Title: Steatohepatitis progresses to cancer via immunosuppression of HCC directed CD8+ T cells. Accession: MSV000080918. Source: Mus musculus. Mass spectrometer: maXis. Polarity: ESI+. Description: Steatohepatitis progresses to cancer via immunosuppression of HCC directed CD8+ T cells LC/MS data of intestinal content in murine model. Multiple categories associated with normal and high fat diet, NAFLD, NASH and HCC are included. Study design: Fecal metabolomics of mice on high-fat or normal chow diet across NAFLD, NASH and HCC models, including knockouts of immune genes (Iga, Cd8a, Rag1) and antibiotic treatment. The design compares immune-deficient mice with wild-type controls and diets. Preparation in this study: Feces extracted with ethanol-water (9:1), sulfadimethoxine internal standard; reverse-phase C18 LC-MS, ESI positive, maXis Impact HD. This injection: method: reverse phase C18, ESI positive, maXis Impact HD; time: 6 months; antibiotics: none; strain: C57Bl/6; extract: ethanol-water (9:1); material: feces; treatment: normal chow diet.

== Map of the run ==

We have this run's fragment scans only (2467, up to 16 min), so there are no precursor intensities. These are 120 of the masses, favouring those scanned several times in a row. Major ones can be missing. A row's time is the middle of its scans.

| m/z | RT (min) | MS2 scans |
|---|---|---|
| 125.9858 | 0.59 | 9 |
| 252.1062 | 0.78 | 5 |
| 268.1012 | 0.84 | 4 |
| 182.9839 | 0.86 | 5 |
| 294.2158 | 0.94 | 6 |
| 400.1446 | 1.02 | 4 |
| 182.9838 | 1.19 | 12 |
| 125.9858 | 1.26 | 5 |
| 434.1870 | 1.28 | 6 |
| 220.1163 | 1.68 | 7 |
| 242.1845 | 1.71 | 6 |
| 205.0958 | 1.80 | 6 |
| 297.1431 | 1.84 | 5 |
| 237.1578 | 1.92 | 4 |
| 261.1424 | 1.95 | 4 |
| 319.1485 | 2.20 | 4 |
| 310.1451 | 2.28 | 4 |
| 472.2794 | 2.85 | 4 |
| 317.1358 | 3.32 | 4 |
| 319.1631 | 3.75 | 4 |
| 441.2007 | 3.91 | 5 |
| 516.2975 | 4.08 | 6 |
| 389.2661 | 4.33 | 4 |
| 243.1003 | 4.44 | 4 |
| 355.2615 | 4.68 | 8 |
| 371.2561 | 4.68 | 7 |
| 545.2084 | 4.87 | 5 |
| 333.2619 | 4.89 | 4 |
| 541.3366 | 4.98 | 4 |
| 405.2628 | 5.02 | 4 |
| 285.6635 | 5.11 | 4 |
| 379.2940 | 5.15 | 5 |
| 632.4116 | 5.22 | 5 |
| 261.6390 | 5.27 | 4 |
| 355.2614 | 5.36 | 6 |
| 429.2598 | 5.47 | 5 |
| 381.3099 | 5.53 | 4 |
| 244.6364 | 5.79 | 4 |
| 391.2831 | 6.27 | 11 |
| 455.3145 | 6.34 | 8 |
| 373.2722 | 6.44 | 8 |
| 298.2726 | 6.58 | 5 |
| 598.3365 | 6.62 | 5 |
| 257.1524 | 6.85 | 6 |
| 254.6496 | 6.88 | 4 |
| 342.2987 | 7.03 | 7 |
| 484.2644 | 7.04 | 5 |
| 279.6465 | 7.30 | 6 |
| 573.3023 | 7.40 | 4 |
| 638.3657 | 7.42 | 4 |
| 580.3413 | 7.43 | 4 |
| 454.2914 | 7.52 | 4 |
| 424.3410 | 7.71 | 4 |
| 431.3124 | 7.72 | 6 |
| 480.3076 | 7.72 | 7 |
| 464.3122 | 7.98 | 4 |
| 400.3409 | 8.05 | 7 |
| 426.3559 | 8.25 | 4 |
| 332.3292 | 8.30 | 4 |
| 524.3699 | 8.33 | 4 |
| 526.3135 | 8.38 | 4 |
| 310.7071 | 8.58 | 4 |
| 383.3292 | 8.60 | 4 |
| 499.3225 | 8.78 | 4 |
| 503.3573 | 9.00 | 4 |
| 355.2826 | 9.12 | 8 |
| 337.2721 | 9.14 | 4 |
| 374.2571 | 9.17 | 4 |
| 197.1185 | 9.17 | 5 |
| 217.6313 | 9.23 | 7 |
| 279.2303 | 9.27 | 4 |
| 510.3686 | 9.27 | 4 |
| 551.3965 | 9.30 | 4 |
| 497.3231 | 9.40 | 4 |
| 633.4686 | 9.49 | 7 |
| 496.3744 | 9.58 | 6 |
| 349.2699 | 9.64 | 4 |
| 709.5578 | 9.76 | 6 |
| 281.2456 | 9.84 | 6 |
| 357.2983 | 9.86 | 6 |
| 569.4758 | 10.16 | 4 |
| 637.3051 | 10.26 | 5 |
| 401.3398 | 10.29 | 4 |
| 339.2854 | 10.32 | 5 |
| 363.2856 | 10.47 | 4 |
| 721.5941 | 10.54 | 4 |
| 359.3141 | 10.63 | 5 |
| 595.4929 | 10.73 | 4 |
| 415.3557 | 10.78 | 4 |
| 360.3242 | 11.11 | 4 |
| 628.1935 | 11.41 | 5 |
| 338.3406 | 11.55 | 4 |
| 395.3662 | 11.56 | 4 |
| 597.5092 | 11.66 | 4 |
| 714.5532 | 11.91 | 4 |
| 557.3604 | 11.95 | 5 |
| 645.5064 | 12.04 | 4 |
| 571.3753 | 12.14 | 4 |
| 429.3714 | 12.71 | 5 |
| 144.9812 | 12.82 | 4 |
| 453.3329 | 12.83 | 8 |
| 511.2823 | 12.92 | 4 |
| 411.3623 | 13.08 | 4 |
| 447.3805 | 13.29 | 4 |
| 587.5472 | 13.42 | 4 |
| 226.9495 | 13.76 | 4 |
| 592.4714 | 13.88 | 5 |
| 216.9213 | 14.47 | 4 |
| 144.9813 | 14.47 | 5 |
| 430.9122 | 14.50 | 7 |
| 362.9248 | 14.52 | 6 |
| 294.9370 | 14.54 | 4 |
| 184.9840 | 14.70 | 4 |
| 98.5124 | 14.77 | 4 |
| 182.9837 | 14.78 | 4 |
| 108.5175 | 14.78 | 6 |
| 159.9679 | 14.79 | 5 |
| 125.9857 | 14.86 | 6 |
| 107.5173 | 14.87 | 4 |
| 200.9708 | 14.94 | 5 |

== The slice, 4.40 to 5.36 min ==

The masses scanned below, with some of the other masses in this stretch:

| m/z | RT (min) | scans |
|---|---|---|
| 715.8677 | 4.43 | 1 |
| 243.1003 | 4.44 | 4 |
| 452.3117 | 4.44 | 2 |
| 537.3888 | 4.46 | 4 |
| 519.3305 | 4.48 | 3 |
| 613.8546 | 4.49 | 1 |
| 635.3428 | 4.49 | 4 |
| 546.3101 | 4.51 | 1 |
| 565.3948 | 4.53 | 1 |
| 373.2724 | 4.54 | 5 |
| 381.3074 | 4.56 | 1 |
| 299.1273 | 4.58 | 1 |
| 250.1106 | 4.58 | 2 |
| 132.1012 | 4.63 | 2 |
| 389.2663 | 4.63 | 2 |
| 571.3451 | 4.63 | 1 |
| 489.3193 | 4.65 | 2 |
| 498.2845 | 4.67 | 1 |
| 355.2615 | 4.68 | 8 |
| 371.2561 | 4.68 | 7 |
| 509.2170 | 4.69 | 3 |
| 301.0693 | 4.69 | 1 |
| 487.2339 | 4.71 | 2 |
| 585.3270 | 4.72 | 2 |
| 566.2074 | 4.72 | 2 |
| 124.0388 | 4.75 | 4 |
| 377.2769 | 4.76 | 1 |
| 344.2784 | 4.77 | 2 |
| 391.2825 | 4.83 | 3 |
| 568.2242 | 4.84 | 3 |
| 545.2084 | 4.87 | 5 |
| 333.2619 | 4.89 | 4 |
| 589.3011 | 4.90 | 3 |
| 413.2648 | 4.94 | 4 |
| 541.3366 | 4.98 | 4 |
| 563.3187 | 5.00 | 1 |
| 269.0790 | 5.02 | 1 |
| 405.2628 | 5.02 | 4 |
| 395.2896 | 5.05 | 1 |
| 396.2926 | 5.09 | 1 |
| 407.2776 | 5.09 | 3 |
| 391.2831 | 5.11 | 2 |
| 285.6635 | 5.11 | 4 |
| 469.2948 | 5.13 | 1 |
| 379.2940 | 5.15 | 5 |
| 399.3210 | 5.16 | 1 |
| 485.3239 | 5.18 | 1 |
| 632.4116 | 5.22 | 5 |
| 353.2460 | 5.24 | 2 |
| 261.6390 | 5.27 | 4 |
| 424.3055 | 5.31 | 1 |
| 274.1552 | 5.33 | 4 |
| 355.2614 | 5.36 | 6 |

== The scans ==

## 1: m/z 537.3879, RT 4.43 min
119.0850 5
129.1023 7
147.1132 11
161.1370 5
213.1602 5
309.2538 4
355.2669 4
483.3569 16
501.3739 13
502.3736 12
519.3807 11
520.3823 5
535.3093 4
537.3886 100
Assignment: [M+H]+ of C30H52N2O6; probably Lys-CA, CC(CCC(=O)NC(CCCCN)C(=O)O)C1CCC2C3C(O)CC4CC(O)CCC4(C)C3CC(O)C12C or a near isomer. (p = 0.81). Class: Steroids and steroid derivatives.
Possible structures for C30H52N2O6 [M+H]+ (probability):
  22% Lys-CA, CC(CCC(=O)NC(CCCCN)C(=O)O)C1CCC2C3C(O)CC4CC(O)CCC4(C)C3CC(O)C12C
  78% not listed
Peak assignments:
  m/z 537.3886 precursor
  m/z 519.3807 C30H51N2O5+
  m/z 483.3569 C30H47N2O3+
  m/z 309.2538 C18H33N2O2+
  m/z 147.1132 C6H15N2O2+
  m/z 129.1023 C6H13N2O+
  m/z 119.0850 C9H11+

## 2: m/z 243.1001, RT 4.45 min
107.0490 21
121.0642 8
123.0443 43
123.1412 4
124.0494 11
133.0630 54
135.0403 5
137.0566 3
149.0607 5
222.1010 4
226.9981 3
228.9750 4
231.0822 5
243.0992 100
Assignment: [M+H]+ of C15H14O3, probably Equol, Oc1ccc(C2COc3cc(O)ccc3C2)cc1. (p = 0.85).
Possible structures for C15H14O3 [M+H]+ (probability):
  85% Equol, Oc1ccc(C2COc3cc(O)ccc3C2)cc1
  15% not listed
Peak assignments:
  m/z 243.0992 precursor
  m/z 149.0607 C9H9O2+
  m/z 133.0630 C9H9O+
  m/z 123.0443 C7H7O2+
  m/z 121.0642 C8H9O+
  m/z 107.0490 C7H7O+ hydroxybenzyl

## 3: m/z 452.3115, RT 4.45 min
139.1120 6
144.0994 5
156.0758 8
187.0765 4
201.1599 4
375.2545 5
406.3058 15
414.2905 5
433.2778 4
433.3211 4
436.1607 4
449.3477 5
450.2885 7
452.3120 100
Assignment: Best ion formula, uncertain: C24H42N3O5+. This scan alone may not settle the call. (p = 0.77).
Peak assignments:
  m/z 452.3120 precursor
  m/z 414.2905 C21H40N3O5+
  m/z 406.3058 C23H40N3O3+
  m/z 375.2545 C23H35O4+
  m/z 201.1599 C10H21N2O2+
  m/z 187.0765 C12H11O2+
  m/z 156.0758 C6H10N3O2+
  m/z 144.0994 C7H14NO2+
  m/z 139.1120 C9H15O+

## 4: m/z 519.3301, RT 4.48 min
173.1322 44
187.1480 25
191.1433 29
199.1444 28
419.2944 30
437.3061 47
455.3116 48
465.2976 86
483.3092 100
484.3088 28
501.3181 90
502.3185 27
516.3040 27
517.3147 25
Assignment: Precursor loses H2O to 501.3181, 2 H2O to 483.3092, 3 H2O to 465.2976, CH2O2 + H2O to 455.3116.

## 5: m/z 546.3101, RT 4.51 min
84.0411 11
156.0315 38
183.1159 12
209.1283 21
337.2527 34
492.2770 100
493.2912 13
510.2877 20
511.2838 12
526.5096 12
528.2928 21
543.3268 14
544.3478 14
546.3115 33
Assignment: Best ion formula, uncertain: C27H48NO8S+. (p = 0.58).
Possible structures for C27H47NO8S [M+H]+ (probability):
  43% CC(CCC(=O)NC(CO)CS(=O)(=O)O)C1CCC2C3C(O)CC4CC(O)CCC4(C)C3CC(O)C12C
  57% not listed
Peak assignments:
  m/z 546.3115 precursor
  m/z 528.2928 C27H46NO7S+
  m/z 510.2877 C27H44NO6S+
  m/z 492.2770 C27H42NO5S+
  m/z 183.1159 C14H15+
  m/z 156.0315 C3H10NO4S+

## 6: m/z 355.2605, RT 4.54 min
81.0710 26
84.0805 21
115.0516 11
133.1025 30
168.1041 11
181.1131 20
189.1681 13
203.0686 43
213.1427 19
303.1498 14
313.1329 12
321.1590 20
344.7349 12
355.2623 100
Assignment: Small ions: 84.0805 C5H10N+, 81.0710 C6H9+. Commonly read as 84.0805 (lysine or pipecolate immonium), though other structures fit.

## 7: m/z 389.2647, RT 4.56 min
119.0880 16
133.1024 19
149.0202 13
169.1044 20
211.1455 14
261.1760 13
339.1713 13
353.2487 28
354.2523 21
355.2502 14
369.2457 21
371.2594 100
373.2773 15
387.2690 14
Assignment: Ion formula C24H37O4+; adduct and structure open. This scan alone may not settle the call.

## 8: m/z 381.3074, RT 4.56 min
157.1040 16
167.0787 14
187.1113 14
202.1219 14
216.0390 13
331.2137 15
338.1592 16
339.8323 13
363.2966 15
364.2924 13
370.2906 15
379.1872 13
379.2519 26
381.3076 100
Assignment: Best ion formula, uncertain: C22H41N2O3+. This scan alone may not settle the call. Much of the strong signal is not assigned to this ion.

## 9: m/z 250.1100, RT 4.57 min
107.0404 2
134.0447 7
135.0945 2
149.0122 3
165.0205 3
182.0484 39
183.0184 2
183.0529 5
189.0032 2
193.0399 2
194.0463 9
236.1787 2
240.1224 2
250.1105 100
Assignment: [M+H]+ of C11H15N5S; best candidate, uncertain: N-(3-methylbut-2-enyl)-2-methylsulfanyl-7H-purin-6-amine, CSc1nc(NCC=C(C)C)c2[nH]cnc2n1. (p = 0.54).
Possible structures for C11H15N5S [M+H]+ (probability):
  54% N-(3-methylbut-2-enyl)-2-methylsulfanyl-7H-purin-6-amine, CSc1nc(NCC=C(C)C)c2[nH]cnc2n1
  46% not listed
Peak assignments:
  m/z 250.1105 precursor
  m/z 194.0463 C7H8N5S+
  m/z 182.0484 C6H8N5S+
  m/z 165.0205 C6H5N4S+
  m/z 134.0447 C5H4N5+

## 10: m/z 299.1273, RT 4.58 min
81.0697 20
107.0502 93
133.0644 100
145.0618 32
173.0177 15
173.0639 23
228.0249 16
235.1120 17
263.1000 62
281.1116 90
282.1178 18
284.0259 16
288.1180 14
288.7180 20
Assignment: [M+H]+ of C18H18O4; best candidate, uncertain: Enterolactone, O=C1OCC(Cc2cccc(O)c2)C1Cc1cccc(O)c1. Much of the strong signal is not assigned to this ion.

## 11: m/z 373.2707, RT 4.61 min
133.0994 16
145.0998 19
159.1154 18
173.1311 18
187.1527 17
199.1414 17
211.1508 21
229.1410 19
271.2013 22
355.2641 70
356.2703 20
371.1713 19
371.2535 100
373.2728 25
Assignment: Best ion formula, uncertain: C24H37O3+.

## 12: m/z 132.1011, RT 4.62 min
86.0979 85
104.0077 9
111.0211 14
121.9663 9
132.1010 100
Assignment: [M+H]+ of C6H13NO2; probably Leucine, CC(C)CC(N)C(=O)O or a near isomer. (p = 0.70).
Peak assignments:
  m/z 132.1010 precursor
  m/z 86.0979 C5H12N+

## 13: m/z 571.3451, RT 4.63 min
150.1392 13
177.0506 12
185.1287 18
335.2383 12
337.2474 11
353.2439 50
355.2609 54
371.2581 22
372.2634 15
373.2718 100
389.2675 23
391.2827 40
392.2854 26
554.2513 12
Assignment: Ion C30H51O10+, likely [M+H]+ of C30H50O10; structure open. (p = 0.89). Class: Steroids and steroid derivatives. This scan alone may not settle the call.
Possible structures for C30H50O10 [M+H]+ (probability):
  7% CC(CCC(=O)O)C1CCC2C3C(O)C(OC4OC(CO)C(O)C(O)C4O)C4CC(O)CCC4(C)C3CCC12C (in silico)
  5% CC(CCC(=O)O)C1CCC2C3C(O)C(O)C4CC(OC5OC(CO)C(O)C(O)C5O)CCC4(C)C3CCC12C
  88% not listed
Peak assignments:
  m/z 391.2827 C24H39O4+
  m/z 389.2675 C24H37O4+
  m/z 373.2718 C24H37O3+
  m/z 335.2383 C17H35O6+

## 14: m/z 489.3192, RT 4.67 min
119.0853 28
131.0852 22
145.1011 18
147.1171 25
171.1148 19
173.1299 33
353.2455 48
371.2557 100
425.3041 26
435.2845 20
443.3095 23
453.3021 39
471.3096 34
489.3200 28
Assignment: Ion formula C29H45O6+; adduct and structure open. (p = 0.98).
Peak assignments:
  m/z 489.3200 precursor
  m/z 471.3096 C29H43O5+
  m/z 453.3021 C29H41O4+
  m/z 443.3095 C28H43O4+
  m/z 435.2845 C29H39O3+
  m/z 425.3041 C28H41O3+
  m/z 371.2557 C24H35O3+
  m/z 353.2455 C24H33O2+
  m/z 173.1299 C13H17+
  m/z 171.1148 C13H15+
  m/z 147.1171 C11H15+
  m/z 145.1011 C11H13+
  m/z 131.0852 C10H11+
  m/z 119.0853 C9H11+

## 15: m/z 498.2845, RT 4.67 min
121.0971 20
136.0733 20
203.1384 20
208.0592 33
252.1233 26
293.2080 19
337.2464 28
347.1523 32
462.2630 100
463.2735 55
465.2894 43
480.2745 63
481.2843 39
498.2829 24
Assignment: Ion formula C26H44NO6S+; adduct and structure open. This scan alone may not settle the call. (p = 0.95).
Peak assignments:
  m/z 498.2829 precursor
  m/z 480.2745 C26H42NO5S+
  m/z 462.2630 C26H40NO4S+
  m/z 347.1523 C16H27O6S+
  m/z 293.2080 C18H29O3+
  m/z 208.0592 C10H10NO4+
  m/z 136.0733 C8H10NO+

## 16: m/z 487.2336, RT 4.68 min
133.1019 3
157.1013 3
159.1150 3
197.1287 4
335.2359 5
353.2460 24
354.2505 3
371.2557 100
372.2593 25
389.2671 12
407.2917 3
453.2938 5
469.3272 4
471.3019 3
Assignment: Ion C24H39O8S+, likely [M+H]+ of C24H38O8S; structure open. (p = 0.76). Class: Steroids and steroid derivatives.
Possible structures for C24H38O8S [M+H]+ (probability):
  32% CC(CCC(=O)O)C1CCC2C3C(OS(=O)(=O)O)CC4CC(=O)CCC4(C)C3CC(O)C12C
  4% CC(CCC(=O)O)C1CCC2C3C(O)CC4CC(=O)CCC4(C)C3CC(OS(=O)(=O)O)C12C (in silico)
  3% CC(CCC(=O)O)C1CCC2C3C(O)C=C4CC(OS(=O)(=O)O)CCC4(C)C3CC(O)C12C (in silico)
  61% not listed
Peak assignments:
  m/z 389.2671 C24H37O4+
  m/z 371.2557 C21H39O3S+
  m/z 353.2460 C21H37O2S+
  m/z 335.2359 C21H35OS+

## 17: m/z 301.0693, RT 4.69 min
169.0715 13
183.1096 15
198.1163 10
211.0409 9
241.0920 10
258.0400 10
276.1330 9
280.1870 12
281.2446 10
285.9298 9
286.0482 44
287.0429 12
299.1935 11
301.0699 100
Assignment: Best ion formula, uncertain: C16H13O6+.

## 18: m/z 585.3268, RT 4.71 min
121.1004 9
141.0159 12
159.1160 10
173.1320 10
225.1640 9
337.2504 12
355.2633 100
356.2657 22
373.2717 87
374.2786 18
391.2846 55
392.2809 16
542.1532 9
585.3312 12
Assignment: Ion C30H49O11+, likely [M+H]+ of C30H48O11; structure open. (p = 0.73).
Peak assignments:
  m/z 391.2846 C24H39O4+
  m/z 373.2717 C24H37O3+
  m/z 355.2633 C24H35O2+
  m/z 225.1640 C17H21+
  m/z 173.1320 C13H17+
  m/z 159.1160 C12H15+
  m/z 141.0159 C6H5O4+
  m/z 121.1004 C9H13+

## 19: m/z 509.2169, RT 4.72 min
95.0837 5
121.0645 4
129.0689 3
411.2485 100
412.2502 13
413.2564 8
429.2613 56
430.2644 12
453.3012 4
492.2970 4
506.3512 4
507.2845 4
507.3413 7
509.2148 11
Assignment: Comes out with scan 16, and the two masses fit one molecule, C24H38O8S, as [M+H]+ there and [M+Na]+ here. So this ion is probably C24H38NaO8S+.
Possible structures for C24H38O8S [M+Na]+ (probability):
  13% CC(CCC(=O)O)C1CCC2C3C(O)CC4CC(OS(=O)(=O)O)CCC4(C)C3CC(=O)C12C (in silico)
  13% CC(CCC(=O)O)C1CCC2C3C(OS(=O)(=O)O)CC4CC(=O)CCC4(C)C3CC(O)C12C
  3% CC(CCC(=O)O)C1CCC2C3C(=O)CC4CC(O)CCC4(C)C3CC(OS(=O)(=O)O)C12C (in silico)
  71% not listed
Peak assignments:
  m/z 509.2148 precursor
  m/z 429.2613 C24H38NaO5+
  m/z 411.2485 C24H36NaO4+
  m/z 121.0645 C8H9O+

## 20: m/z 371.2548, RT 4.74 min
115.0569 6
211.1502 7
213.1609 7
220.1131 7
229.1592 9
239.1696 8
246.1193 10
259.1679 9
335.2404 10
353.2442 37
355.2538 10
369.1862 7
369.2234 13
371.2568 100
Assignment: Best ion formula, uncertain: C24H35O3+.

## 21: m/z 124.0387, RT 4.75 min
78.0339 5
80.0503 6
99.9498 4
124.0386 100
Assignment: Ion C6H6NO2+, likely [M+H]+ of C6H5NO2; structure open. (p = 0.94).
Possible structures for C6H5NO2 [M+H]+ (probability):
  48% nicotinic acid, O=C(O)c1cccnc1
  15% Picolinic acid, O=C(O)c1ccccn1
  11% Isonicotinic acid, O=C(O)c1ccncc1
  26% not listed
Peak assignments:
  m/z 124.0386 precursor
  m/z 80.0503 C5H6N+
  m/z 78.0339 C5H4N+

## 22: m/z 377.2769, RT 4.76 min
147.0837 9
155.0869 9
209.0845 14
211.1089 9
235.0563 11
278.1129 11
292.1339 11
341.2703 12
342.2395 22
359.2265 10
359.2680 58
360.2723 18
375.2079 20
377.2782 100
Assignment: Best ion formula, uncertain: C22H37N2O3+. This scan alone may not settle the call.

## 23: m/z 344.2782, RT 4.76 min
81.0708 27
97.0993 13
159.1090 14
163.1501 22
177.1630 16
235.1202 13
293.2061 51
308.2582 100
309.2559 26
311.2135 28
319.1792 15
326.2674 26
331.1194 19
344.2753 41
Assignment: Best ion formula, uncertain: C19H38NO4+. Much of the strong signal is not assigned to this ion.

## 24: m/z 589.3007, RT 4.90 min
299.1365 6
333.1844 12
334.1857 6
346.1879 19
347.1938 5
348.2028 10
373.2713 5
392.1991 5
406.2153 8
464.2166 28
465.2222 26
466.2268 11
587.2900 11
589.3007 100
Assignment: Ion C33H41N4O6+, likely [M+H]+ of C33H40N4O6; structure open. (p = 0.95). Class: Tetrapyrroles and derivatives.
Possible structures for C33H40N4O6 [M+H]+ (probability):
  11% CC=C1C(=Cc2[nH]c(C=C3N=C(CC4NC(=O)C(CC)=C4C)C(C)=C3CCC(=O)O)c(CCC(=O)O)c2C)NC(=O)C1C (in silico)
  89% not listed
Peak assignments:
  m/z 589.3007 precursor
  m/z 465.2222 C28H33O6+
  m/z 406.2153 C29H28NO+
  m/z 346.1879 C22H24N3O+
  m/z 333.1844 C23H25O2+

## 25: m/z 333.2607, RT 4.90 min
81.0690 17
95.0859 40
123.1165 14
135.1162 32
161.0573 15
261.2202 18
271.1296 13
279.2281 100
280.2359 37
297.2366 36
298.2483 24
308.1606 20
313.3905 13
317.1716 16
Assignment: Best ion formula, uncertain: C18H37O5+. (p = 0.81).
Peak assignments:
  m/z 279.2281 C18H31O2+
  m/z 261.2202 C18H29O+
  m/z 135.1162 C10H15+
  m/z 123.1165 C9H15+
  m/z 95.0859 C7H11+
  m/z 81.0690 C6H9+

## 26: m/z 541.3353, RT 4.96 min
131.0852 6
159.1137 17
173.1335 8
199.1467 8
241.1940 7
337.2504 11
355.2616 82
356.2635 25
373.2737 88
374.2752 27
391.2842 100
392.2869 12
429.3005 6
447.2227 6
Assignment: Ion C29H49O9+, likely [M+H]+ of C29H48O9; structure open. (p = 0.84). Class: Steroids and steroid derivatives.
Peak assignments:
  m/z 429.3005 C27H41O4+
  m/z 391.2842 C24H39O4+
  m/z 373.2737 C24H37O3+
  m/z 241.1940 C18H25+
  m/z 199.1467 C15H19+
  m/z 173.1335 C13H17+
  m/z 131.0852 C10H11+

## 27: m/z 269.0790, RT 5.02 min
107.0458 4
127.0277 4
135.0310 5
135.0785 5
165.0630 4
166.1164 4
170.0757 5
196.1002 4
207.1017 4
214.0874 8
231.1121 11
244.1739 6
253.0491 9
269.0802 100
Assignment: Ion formula C16H13O4+; adduct and structure open. This scan alone may not settle the call.

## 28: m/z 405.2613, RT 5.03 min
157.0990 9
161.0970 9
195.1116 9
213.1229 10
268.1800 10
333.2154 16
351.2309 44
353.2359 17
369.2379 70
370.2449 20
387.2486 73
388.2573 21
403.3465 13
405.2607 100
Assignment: Ion C24H37O5+, likely [M+H]+ of C24H36O5; structure open. (p = 0.79).
Possible structures for C24H36O5 [M+H]+ (probability):
  7% 3alpha-Hydroxy-1,7-dioxo-5beta-cholan-24-oic Acid, CC(CCC(=O)O)C1CCC2C3C(=O)CC4CC(O)CC(=O)C4(C)C3CCC12C
  4% 2beta,3beta-Dihydroxy-6-oxo-5alpha-chol-7-en-24-oic acid, CC(CCC(=O)O)C1CCC2C3=CC(=O)C4CC(O)C(O)CC4(C)C3CCC21C
  4% 3alpha,12alpha-Dihydroxy-6-oxo-5beta-chol-7-en-24-oic Acid, CC(CCC(=O)O)C1CCC2C3=CC(=O)C4CC(O)CCC4(C)C3CC(O)C21C
  85% not listed
Peak assignments:
  m/z 405.2607 precursor
  m/z 387.2486 C24H35O4+
  m/z 369.2379 C24H33O3+
  m/z 351.2309 C24H31O2+
  m/z 161.0970 C11H13O+
  m/z 157.0990 C12H13+

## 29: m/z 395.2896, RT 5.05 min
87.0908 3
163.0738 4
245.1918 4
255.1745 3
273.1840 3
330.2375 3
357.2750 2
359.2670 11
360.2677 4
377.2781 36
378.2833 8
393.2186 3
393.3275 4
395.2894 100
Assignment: Best ion formula, uncertain: C22H39N2O4+. This scan alone may not settle the call. (p = 0.86).
Peak assignments:
  m/z 395.2894 precursor
  m/z 377.2781 C22H37N2O3+
  m/z 359.2670 C22H35N2O2+
  m/z 357.2750 C19H37N2O4+
  m/z 330.2375 C21H32NO2+
  m/z 163.0738 C10H11O2+
  m/z 87.0908 C4H11N2+

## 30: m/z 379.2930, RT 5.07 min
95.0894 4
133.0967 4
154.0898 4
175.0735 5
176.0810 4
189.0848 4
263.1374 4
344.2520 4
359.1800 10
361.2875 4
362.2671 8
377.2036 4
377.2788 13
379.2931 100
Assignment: Best ion formula, uncertain: C22H39N2O3+. This scan alone may not settle the call.

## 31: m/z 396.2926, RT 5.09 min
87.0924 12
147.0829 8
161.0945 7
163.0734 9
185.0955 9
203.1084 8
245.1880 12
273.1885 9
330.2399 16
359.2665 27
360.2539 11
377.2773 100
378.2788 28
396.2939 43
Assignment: Ranked ion formulas (unconfirmed): C19H42NO7+ 0.51. The first would be C19H41NO7 as [M+H]+. Assuming C19H42NO7+: assigned product ions: 185.0955 C13H13O+, 163.0734 C10H11O2+, 161.0945 C11H13O+.

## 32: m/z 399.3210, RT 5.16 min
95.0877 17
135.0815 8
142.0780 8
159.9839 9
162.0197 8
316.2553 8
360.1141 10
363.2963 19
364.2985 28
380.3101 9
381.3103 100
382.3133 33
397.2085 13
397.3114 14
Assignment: Ion formula C27H43O2+; adduct and structure open. This scan alone may not settle the call.

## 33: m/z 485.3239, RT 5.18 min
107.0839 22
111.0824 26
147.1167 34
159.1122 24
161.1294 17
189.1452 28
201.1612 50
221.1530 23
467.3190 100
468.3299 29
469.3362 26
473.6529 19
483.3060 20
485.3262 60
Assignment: Ion formula C30H45O5+; adduct and structure open.

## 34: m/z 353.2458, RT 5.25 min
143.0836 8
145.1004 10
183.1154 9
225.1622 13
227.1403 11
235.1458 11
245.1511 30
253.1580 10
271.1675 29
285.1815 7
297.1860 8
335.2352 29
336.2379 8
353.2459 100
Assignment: Ion formula C24H33O2+; adduct and structure open. (p = 1.00).
Peak assignments:
  m/z 353.2459 precursor
  m/z 335.2352 C24H31O+
  m/z 297.1860 C20H25O2+
  m/z 285.1815 C19H25O2+
  m/z 271.1675 C18H23O2+
  m/z 253.1580 C18H21O+
  m/z 245.1511 C16H21O2+
  m/z 235.1458 C18H19+
  m/z 227.1403 C16H19O+
  m/z 225.1622 C17H21+
  m/z 183.1154 C14H15+
  m/z 145.1004 C11H13+
  m/z 143.0836 C11H11+

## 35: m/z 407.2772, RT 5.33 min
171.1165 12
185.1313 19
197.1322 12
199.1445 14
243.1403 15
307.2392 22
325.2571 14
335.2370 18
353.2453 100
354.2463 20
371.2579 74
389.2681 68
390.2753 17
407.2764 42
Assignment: Level 3: C24H38O5 | [M+H]+ | 3-alpha-7-beta-12-keto or isomer | C12CCC(C(C)CCC(=O)O)C1(C)C(=O)CC1C2C(O)CC2CC(O)CCC21C.
Peak assignments:
  m/z 407.2764 precursor
  m/z 389.2681 C24H37O4+
  m/z 371.2579 C24H35O3+
  m/z 353.2453 C24H33O2+
  m/z 335.2370 C24H31O+
  m/z 307.2392 C23H31+
  m/z 197.1322 C15H17+
  m/z 185.1313 C14H17+
  m/z 171.1165 C13H15+

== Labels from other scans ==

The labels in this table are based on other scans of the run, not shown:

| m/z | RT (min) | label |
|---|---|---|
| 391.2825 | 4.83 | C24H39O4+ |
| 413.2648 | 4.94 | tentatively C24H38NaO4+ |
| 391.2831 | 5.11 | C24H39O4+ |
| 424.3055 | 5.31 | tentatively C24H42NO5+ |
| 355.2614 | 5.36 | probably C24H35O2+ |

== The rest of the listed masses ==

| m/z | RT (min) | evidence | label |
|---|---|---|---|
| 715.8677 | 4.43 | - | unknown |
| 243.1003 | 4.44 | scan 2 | likely Equol, C15H14O3 [M+H]+ |
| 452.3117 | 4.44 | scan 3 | tentatively C24H42N3O5+ |
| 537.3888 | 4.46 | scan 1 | likely Lys-CA or an isomer, C30H52N2O6 [M+H]+ |
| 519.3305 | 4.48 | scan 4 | unknown |
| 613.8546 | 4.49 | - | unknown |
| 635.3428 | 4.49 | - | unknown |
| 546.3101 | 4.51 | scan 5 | tentatively C27H48NO8S+ |
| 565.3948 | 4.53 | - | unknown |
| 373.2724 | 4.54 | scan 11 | tentatively C24H37O3+ |
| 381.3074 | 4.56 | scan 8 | tentatively C22H41N2O3+ (the spectrum may be mixed) |
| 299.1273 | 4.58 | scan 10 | tentatively Enterolactone, C18H18O4 [M+H]+ (the spectrum may be mixed) |
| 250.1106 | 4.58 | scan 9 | tentatively N-(3-methylbut-2-enyl)-2-methylsulfanyl-7H-purin-6-amine, C11H15N5S [M+H]+ |
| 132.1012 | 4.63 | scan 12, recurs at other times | likely Leucine or an isomer, C6H13NO2 [M+H]+ (perhaps background, or a peak's tail) |
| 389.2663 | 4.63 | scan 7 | probably C24H37O4+ |
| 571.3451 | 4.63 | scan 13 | probably C30H50O10 [M+H]+ |
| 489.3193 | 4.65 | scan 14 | C29H45O6+ |
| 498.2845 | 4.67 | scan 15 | probably C26H44NO6S+ |
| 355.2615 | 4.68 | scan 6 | unknown |
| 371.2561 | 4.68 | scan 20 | tentatively C24H35O3+ |
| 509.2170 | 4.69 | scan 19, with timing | probably [M+Na]+ of the molecule that gives 487.2339 (C24H38O8S) |
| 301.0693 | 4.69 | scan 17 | tentatively C16H13O6+ |
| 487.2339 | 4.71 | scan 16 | probably C24H38O8S [M+H]+ |
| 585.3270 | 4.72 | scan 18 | probably C30H48O11 [M+H]+ |
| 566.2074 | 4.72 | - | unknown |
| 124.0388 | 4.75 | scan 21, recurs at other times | probably C6H5NO2 [M+H]+ (perhaps background, or a peak's tail) |
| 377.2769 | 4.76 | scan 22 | tentatively C22H37N2O3+ |
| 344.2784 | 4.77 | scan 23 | tentatively C19H38NO4+ (the spectrum may be mixed) |
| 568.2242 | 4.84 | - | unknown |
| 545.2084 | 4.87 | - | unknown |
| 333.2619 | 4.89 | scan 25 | tentatively C18H37O5+ |
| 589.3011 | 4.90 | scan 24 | probably C33H40N4O6 [M+H]+ |
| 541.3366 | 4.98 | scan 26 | probably C29H48O9 [M+H]+ |
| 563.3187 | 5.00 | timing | probably [M+Na]+ of the molecule that gives 541.3366 (C29H48O9) |
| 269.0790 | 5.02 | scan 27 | probably C16H13O4+ |
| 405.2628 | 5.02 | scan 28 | probably C24H36O5 [M+H]+ |
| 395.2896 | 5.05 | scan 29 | tentatively C22H39N2O4+ |
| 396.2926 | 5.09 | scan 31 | unknown |
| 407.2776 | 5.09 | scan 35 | tentatively 3-alpha-7-beta-12-keto or an isomer, C24H38O5 [M+H]+ |
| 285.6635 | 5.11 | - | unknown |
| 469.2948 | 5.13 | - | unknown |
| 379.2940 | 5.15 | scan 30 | tentatively C22H39N2O3+ |
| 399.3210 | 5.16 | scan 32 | probably C27H43O2+ |
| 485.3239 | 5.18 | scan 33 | probably C30H45O5+ |
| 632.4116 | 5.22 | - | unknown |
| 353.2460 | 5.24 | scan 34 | C24H33O2+ |
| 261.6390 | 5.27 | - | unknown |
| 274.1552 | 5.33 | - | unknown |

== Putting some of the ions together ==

- At 4.71 min, 2 masses probably come from one molecule, C24H38O8S: 487.2339 [M+H]+ and 509.2170 [M+Na]+.
- At 4.98 min, 2 masses probably come from one molecule, C29H48O9: 541.3366 [M+H]+ and 563.3187 [M+Na]+.